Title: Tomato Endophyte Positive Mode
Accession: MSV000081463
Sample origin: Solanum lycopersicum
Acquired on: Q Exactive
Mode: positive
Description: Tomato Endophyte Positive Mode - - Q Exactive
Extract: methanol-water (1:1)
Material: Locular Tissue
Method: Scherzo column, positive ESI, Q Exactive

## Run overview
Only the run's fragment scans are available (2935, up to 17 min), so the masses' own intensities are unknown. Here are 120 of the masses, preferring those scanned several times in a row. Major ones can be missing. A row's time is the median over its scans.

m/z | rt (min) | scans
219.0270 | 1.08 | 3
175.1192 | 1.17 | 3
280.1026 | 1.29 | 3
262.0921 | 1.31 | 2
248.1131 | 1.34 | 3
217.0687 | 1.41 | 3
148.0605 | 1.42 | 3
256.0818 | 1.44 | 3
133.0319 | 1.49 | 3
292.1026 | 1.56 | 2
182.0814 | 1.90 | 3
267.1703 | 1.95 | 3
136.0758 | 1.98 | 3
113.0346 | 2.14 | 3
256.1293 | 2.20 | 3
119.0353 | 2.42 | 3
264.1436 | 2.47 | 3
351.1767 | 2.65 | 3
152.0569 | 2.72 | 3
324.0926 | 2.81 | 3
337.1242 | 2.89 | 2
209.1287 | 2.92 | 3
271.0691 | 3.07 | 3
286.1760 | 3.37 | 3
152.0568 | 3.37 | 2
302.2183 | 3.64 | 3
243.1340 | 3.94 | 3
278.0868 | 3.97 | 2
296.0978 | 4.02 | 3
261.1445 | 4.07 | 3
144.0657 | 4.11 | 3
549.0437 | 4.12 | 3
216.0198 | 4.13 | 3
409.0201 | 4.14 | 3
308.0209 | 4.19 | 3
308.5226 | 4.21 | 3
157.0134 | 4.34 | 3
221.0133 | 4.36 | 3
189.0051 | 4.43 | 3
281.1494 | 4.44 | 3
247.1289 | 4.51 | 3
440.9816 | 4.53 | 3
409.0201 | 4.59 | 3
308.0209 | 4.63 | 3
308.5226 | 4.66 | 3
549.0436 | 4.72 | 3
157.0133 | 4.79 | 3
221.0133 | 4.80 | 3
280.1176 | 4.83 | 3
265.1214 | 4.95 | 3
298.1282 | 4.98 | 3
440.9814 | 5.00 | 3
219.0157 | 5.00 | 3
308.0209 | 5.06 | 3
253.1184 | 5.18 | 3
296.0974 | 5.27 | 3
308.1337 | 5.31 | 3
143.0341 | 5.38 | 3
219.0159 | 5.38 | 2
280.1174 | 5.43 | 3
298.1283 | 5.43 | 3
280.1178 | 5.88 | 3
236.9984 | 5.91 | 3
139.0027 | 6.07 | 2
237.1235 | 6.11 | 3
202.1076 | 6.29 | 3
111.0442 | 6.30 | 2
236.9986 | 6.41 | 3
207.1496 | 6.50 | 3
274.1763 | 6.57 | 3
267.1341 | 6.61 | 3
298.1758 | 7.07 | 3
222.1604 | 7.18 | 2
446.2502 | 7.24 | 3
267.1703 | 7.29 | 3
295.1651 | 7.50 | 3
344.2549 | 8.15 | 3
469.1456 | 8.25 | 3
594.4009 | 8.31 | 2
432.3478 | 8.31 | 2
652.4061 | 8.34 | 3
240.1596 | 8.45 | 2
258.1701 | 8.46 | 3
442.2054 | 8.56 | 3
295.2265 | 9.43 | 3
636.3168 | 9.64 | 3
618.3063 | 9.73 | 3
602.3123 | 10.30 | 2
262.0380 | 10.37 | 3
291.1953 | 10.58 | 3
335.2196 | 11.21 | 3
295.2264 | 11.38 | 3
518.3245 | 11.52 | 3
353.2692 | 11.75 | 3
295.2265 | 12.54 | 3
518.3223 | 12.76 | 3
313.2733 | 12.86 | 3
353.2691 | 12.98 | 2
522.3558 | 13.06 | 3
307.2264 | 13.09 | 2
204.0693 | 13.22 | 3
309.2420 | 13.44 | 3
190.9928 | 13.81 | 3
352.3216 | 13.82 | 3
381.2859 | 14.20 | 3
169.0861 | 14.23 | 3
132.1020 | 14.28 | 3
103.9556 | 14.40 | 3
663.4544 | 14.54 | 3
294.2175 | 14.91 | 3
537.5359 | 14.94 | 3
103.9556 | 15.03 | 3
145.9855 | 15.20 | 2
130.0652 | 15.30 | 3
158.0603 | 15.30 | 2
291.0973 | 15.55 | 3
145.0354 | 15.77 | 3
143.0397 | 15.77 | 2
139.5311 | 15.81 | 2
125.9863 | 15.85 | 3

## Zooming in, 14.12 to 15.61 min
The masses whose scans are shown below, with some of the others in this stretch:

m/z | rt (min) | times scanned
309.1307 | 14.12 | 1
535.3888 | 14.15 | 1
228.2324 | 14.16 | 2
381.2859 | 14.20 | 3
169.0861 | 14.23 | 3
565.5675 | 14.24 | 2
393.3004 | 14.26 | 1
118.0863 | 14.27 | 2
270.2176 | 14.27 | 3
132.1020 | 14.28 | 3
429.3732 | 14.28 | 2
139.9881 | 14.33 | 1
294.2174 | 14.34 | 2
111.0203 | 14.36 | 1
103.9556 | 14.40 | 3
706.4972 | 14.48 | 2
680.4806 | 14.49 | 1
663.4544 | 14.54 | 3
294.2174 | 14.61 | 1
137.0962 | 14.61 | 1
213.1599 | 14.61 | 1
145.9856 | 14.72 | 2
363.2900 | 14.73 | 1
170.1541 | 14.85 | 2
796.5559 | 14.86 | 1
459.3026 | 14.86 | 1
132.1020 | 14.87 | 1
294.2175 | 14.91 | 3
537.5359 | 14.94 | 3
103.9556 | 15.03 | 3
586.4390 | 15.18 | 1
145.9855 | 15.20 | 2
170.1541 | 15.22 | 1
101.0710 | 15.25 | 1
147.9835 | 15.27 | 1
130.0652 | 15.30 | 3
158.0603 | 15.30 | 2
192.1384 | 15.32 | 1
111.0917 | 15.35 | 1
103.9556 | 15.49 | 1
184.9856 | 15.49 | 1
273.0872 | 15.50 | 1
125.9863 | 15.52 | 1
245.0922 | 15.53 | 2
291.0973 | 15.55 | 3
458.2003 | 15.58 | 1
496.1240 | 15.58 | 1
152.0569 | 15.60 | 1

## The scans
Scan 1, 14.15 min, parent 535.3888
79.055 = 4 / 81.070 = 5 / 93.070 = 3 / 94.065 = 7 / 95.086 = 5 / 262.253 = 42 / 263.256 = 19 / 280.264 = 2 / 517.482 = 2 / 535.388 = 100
Low-mass fragments fit 95.086 C7H11+, 94.065 C6H8N+, 93.070 C7H9+, 81.070 C6H9+, 79.055 C6H7+.

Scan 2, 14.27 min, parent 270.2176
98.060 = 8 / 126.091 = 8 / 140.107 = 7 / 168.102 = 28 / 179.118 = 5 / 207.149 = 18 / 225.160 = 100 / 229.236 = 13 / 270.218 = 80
C14H28N3O2+; most likely C14H27N3O2 as [M+H]+. No structure assigned.
Peak formulas, by exact mass: 98.060 = C5H8NO+; 126.091 = C7H12NO+; 140.107 = C8H14NO+; 168.102 = C9H14NO2+; 207.149 = C12H19N2O+; 225.160 = C12H21N2O2+ loss of C2H7N; 270.218 = precursor

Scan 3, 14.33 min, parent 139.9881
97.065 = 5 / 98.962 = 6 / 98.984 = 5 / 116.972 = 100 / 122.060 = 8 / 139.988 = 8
Not annotated.

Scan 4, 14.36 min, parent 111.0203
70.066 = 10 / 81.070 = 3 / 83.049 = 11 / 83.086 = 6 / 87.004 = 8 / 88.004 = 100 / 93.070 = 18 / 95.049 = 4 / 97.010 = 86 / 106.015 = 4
Unknown.

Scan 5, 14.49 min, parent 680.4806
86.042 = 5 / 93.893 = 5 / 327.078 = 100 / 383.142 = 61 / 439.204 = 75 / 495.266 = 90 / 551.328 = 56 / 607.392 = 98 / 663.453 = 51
[M+NH4]+ of C42H63O4P, probably Tris(2,4-di-tert-butylphenyl)phosphate, CC(C)(C)c1ccc(OP(=O)(Oc2ccc(C(C)(C)C)cc2C(C)(C)C)Oc2ccc(C(C)(C)C)cc2C(C)(C)C)c(C(C)(C)C)c1.
Peak formulas, by exact mass: 327.078 = C18H16O4P+; 383.142 = C22H24O4P+; 439.204 = C26H32O4P+; 495.266 = C30H40O4P+; 551.328 = C34H48O4P+; 607.392 = C38H56O4P+ loss of C4H11N; 663.453 = C42H64O4P+ loss of NH3
Possible structures for C42H63O4P [M+NH4]+ (probability): Tris(2,4-di-tert-butylphenyl)phosphate, CC(C)(C)c1ccc(OP(=O)(Oc2ccc(C(C)(C)C)cc2C(C)(C)C)Oc2ccc(C(C)(C)C)cc2C(C)(C)C)c(C(C)(C)C)c1 (0.83); not listed (0.17)

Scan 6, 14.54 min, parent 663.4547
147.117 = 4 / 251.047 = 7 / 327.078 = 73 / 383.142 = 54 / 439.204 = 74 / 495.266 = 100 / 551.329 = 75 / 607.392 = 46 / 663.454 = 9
Comes out with scan 5, and the two masses fit one molecule, C42H63O4P, as [M+NH4]+ there and [M+H]+ here. Going by this scan only: Precursor loses C4H8 to 607.392. Candidate ion formulas, none certain: C42H64O4P+, score 0.59. If right, neutral C42H63O4P, [M+H]+. Assuming C42H64O4P+: fragment formulas: 607.392 C38H56O4P+, 551.329 C34H48O4P+, 495.266 C30H40O4P+, 439.204 C26H32O4P+, 383.142 C22H24O4P+, 327.078 C18H16O4P+, 251.047 C12H12O4P+.

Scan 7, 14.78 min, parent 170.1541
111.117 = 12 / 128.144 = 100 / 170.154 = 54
C10H20NO+; most likely C10H19NO as [M+H]+. No structure assigned.
Peak formulas, by exact mass: 111.117 = C8H15+ loss of C2H5NO; 128.144 = C8H18N+ loss of C2H2O; 170.154 = precursor

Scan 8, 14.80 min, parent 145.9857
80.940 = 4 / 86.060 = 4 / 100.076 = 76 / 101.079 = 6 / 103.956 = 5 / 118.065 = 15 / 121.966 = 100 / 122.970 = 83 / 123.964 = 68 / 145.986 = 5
Reads as inorganic or metal-containing ion.

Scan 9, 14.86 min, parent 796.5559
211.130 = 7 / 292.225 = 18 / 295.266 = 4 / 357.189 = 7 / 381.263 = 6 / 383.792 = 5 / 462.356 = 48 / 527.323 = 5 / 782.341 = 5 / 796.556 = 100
[M+Na]+ of C42H79NO11; a weak lead is Rhizoleucinoside, CCCCCCCC(CC(=O)NC(CO)CC(C)C)OC(=O)CC(CCCCCCC)OC(=O)CC(CCCCCCC)OC1OC(C)C(O)C(O)C1O or something close to it.
Peak formulas, by exact mass: 211.130 = C10H20NaO3+; 292.225 = C16H31NNaO2+; 357.189 = C16H30NaO7+; 462.356 = C26H49NNaO4+; 527.323 = C28H47O9+; 796.556 = precursor

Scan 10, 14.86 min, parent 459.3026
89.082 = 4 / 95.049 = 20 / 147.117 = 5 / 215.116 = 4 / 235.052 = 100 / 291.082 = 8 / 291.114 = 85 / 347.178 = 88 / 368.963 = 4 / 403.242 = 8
C28H44O3P+; most likely C28H43O3P as [M+H]+. No structure assigned. Likely class: Benzene and substituted derivatives.
Peak formulas, by exact mass: 147.117 = C11H15+; 235.052 = C12H12O3P+; 291.114 = C16H20O3P+; 347.178 = C20H28O3P+
Possible structures for C28H43O3P [M+H]+ (probability): bis(2,4-ditert-butylphenyl) hydrogen phosphite, CC(C)(C)c1ccc(OP(O)Oc2ccc(C(C)(C)C)cc2C(C)(C)C)c(C(C)(C)C)c1 (0.49); bis(3,5-ditert-butylphenyl) hydrogen phosphite, CC(C)(C)c1cc(OP(O)Oc2cc(C(C)(C)C)cc(C(C)(C)C)c2)cc(C(C)(C)C)c1 (0.03); bis(3,4-ditert-butylphenyl) hydrogen phosphite, CC(C)(C)c1ccc(OP(O)Oc2ccc(C(C)(C)C)c(C(C)(C)C)c2)cc1C(C)(C)C (0.03); not listed (0.45)

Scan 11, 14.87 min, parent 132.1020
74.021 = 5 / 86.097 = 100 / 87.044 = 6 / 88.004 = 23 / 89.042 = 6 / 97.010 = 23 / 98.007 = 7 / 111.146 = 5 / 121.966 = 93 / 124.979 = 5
[M+H]+ of C6H13NO2; a weak lead is Leucine, CC(C)CC(N)C(=O)O or something close to it. Much of the strong signal is not assigned to this ion.

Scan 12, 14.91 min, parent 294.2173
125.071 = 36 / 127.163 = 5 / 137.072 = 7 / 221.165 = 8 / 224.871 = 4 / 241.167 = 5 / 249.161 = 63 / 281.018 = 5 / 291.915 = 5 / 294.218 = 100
Precursor loses C2H7N to 249.161. Low-mass fragments fit 125.071 C6H9N2O+. Candidate ion formulas, none certain: C16H28N3O2+, score 0.23.

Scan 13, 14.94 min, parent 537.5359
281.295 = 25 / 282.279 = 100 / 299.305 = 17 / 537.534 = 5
[M+H]+ of C34H68N2O2; probably N-[2-(hexadecanoylamino)ethyl]hexadecanamide, CCCCCCCCCCCCCCCC(=O)NCCNC(=O)CCCCCCCCCCCCCCC or a near isomer.
Peak formulas, by exact mass: 281.295 = C18H37N2+; 282.279 = C18H36NO+; 299.305 = C18H39N2O+; 537.534 = precursor

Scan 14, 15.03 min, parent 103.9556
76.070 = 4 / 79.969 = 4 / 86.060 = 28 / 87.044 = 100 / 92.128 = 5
No confident match or formula.

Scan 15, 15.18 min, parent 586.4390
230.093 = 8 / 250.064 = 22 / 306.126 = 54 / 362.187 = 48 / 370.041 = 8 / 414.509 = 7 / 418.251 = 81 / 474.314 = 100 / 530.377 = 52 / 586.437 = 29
C36H61NO3P+; most likely C36H60NO3P as [M+H]+. No structure assigned.
Peak formulas, by exact mass: 250.064 = C12H13NO3P+; 306.126 = C16H21NO3P+; 362.187 = C20H29NO3P+; 418.251 = C24H37NO3P+; 474.314 = C28H45NO3P+; 530.377 = C32H53NO3P+ loss of C4H8; 586.437 = precursor
Possible structures for C36H60NO3P [M+H]+ (probability): CCCCN(CCCC)P(=O)(Oc1ccc(C(C)(C)C)cc1C(C)(C)C)Oc1ccc(C(C)(C)C)cc1C(C)(C)C (in silico) (0.11); CC(C)(C)c1cc(C(C)(C)C)c(OP(N)(=O)Oc2c(C(C)(C)C)cc(C(C)(C)C)cc2C(C)(C)C)c(C(C)(C)C)c1 (in silico) (0.03); not listed (0.86)

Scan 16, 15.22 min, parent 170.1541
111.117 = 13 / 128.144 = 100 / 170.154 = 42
C10H20NO+; most likely C10H19NO as [M+H]+. No structure assigned.
Peak formulas, by exact mass: 111.117 = C8H15+ loss of C2H5NO; 128.144 = C8H18N+ loss of C2H2O; 170.154 = precursor
Possible structures for C10H19NO [M+H]+ (probability): N-oct-7-enylacetamide, C=CCCCCCCNC(C)=O (0.12); not listed (0.88)

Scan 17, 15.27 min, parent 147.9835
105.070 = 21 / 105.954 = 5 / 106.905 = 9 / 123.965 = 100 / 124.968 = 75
Reads as inorganic or metal-containing ion.

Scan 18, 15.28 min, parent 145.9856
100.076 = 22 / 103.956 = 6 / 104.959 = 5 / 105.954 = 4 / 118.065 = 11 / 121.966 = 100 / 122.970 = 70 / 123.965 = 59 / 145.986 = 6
Reads as inorganic or metal-containing ion.

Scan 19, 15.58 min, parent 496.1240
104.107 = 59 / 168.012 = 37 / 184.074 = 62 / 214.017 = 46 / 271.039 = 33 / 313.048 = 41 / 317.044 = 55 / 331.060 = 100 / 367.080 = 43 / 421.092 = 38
Precursor loses C2H5NO2 to 421.092, C5H7NO3 to 367.080. Candidate ion formulas, none certain: C17H26N3O12S+, score 0.65. If right, neutral C17H25N3O12S, [M+H]+. Assuming C17H26N3O12S+: assigned ions: 421.092 C15H21N2O10S+, 367.080 C12H19N2O9S+, 331.060 C12H15N2O7S+, 317.044 C11H13N2O7S+, 271.039 C10H11N2O5S+, 214.017 C8H8NO4S+, 168.012 C7H6NO2S+, 104.107 C5H14NO+.

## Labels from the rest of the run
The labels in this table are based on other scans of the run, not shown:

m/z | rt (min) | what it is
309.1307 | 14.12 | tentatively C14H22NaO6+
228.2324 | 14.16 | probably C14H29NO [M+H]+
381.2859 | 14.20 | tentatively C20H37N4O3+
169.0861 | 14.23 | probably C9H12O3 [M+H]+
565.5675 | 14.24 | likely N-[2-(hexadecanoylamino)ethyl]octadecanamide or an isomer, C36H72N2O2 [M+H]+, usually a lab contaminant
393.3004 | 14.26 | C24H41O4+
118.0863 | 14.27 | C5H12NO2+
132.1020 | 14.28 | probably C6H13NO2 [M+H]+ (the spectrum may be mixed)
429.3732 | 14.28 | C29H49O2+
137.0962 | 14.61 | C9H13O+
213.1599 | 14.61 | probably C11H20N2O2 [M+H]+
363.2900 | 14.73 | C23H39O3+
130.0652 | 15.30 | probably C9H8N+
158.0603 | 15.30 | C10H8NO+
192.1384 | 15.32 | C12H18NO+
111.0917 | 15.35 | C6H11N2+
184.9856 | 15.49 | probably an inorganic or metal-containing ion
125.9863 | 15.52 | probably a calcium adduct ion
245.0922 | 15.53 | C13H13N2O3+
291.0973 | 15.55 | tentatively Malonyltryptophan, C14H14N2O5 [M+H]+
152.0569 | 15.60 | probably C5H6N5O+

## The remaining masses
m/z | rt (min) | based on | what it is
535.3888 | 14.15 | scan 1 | no label
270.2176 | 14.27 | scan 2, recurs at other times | probably C14H27N3O2 [M+H]+ (perhaps background, or a peak's tail)
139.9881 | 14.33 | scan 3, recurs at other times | no label (perhaps background, or a peak's tail)
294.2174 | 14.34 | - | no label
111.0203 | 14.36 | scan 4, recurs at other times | no label (perhaps background, or a peak's tail)
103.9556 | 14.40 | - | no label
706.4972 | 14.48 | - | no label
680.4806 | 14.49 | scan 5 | likely Tris(2,4-di-tert-butylphenyl)phosphate, C42H63O4P [M+NH4]+, usually a lab contaminant
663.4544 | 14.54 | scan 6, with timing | probably [M+H]+ of the molecule that gives 680.4806 (likely Tris(2,4-di-tert-butylphenyl)phosphate), usually a lab contaminant
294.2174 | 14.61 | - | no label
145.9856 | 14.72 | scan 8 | probably an inorganic or metal-containing ion
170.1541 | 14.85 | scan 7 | probably C10H19NO [M+H]+
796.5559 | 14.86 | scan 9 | tentatively Rhizoleucinoside or an isomer, C42H79NO11 [M+Na]+
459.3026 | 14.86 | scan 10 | probably C28H43O3P [M+H]+
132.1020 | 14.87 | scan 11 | tentatively Leucine or an isomer, C6H13NO2 [M+H]+ (the spectrum may be mixed)
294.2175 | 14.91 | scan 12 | no label
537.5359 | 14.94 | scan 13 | likely N-[2-(hexadecanoylamino)ethyl]hexadecanamide or an isomer, C34H68N2O2 [M+H]+, usually a lab contaminant
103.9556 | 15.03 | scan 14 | no label
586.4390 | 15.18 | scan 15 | probably C36H60NO3P [M+H]+
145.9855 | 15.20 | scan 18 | probably an inorganic or metal-containing ion
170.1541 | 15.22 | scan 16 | probably C10H19NO [M+H]+
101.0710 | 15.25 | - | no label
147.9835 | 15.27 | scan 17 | probably an inorganic or metal-containing ion
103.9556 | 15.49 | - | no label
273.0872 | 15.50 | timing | probably [M+H-H2O]+ of the molecule that gives 291.0973 (tentatively Malonyltryptophan)
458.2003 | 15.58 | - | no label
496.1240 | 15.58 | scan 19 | no label

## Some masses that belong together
- At 14.49 min, 2 masses probably come from one molecule, likely Tris(2,4-di-tert-butylphenyl)phosphate (C42H63O4P), usually a lab contaminant: 680.4806 [M+NH4]+ and 663.4544 [M+H]+.
- At 15.55 min, 2 masses probably come from one molecule, tentatively Malonyltryptophan (C14H14N2O5): 291.0973 [M+H]+ and 273.0872 [M+H-H2O]+.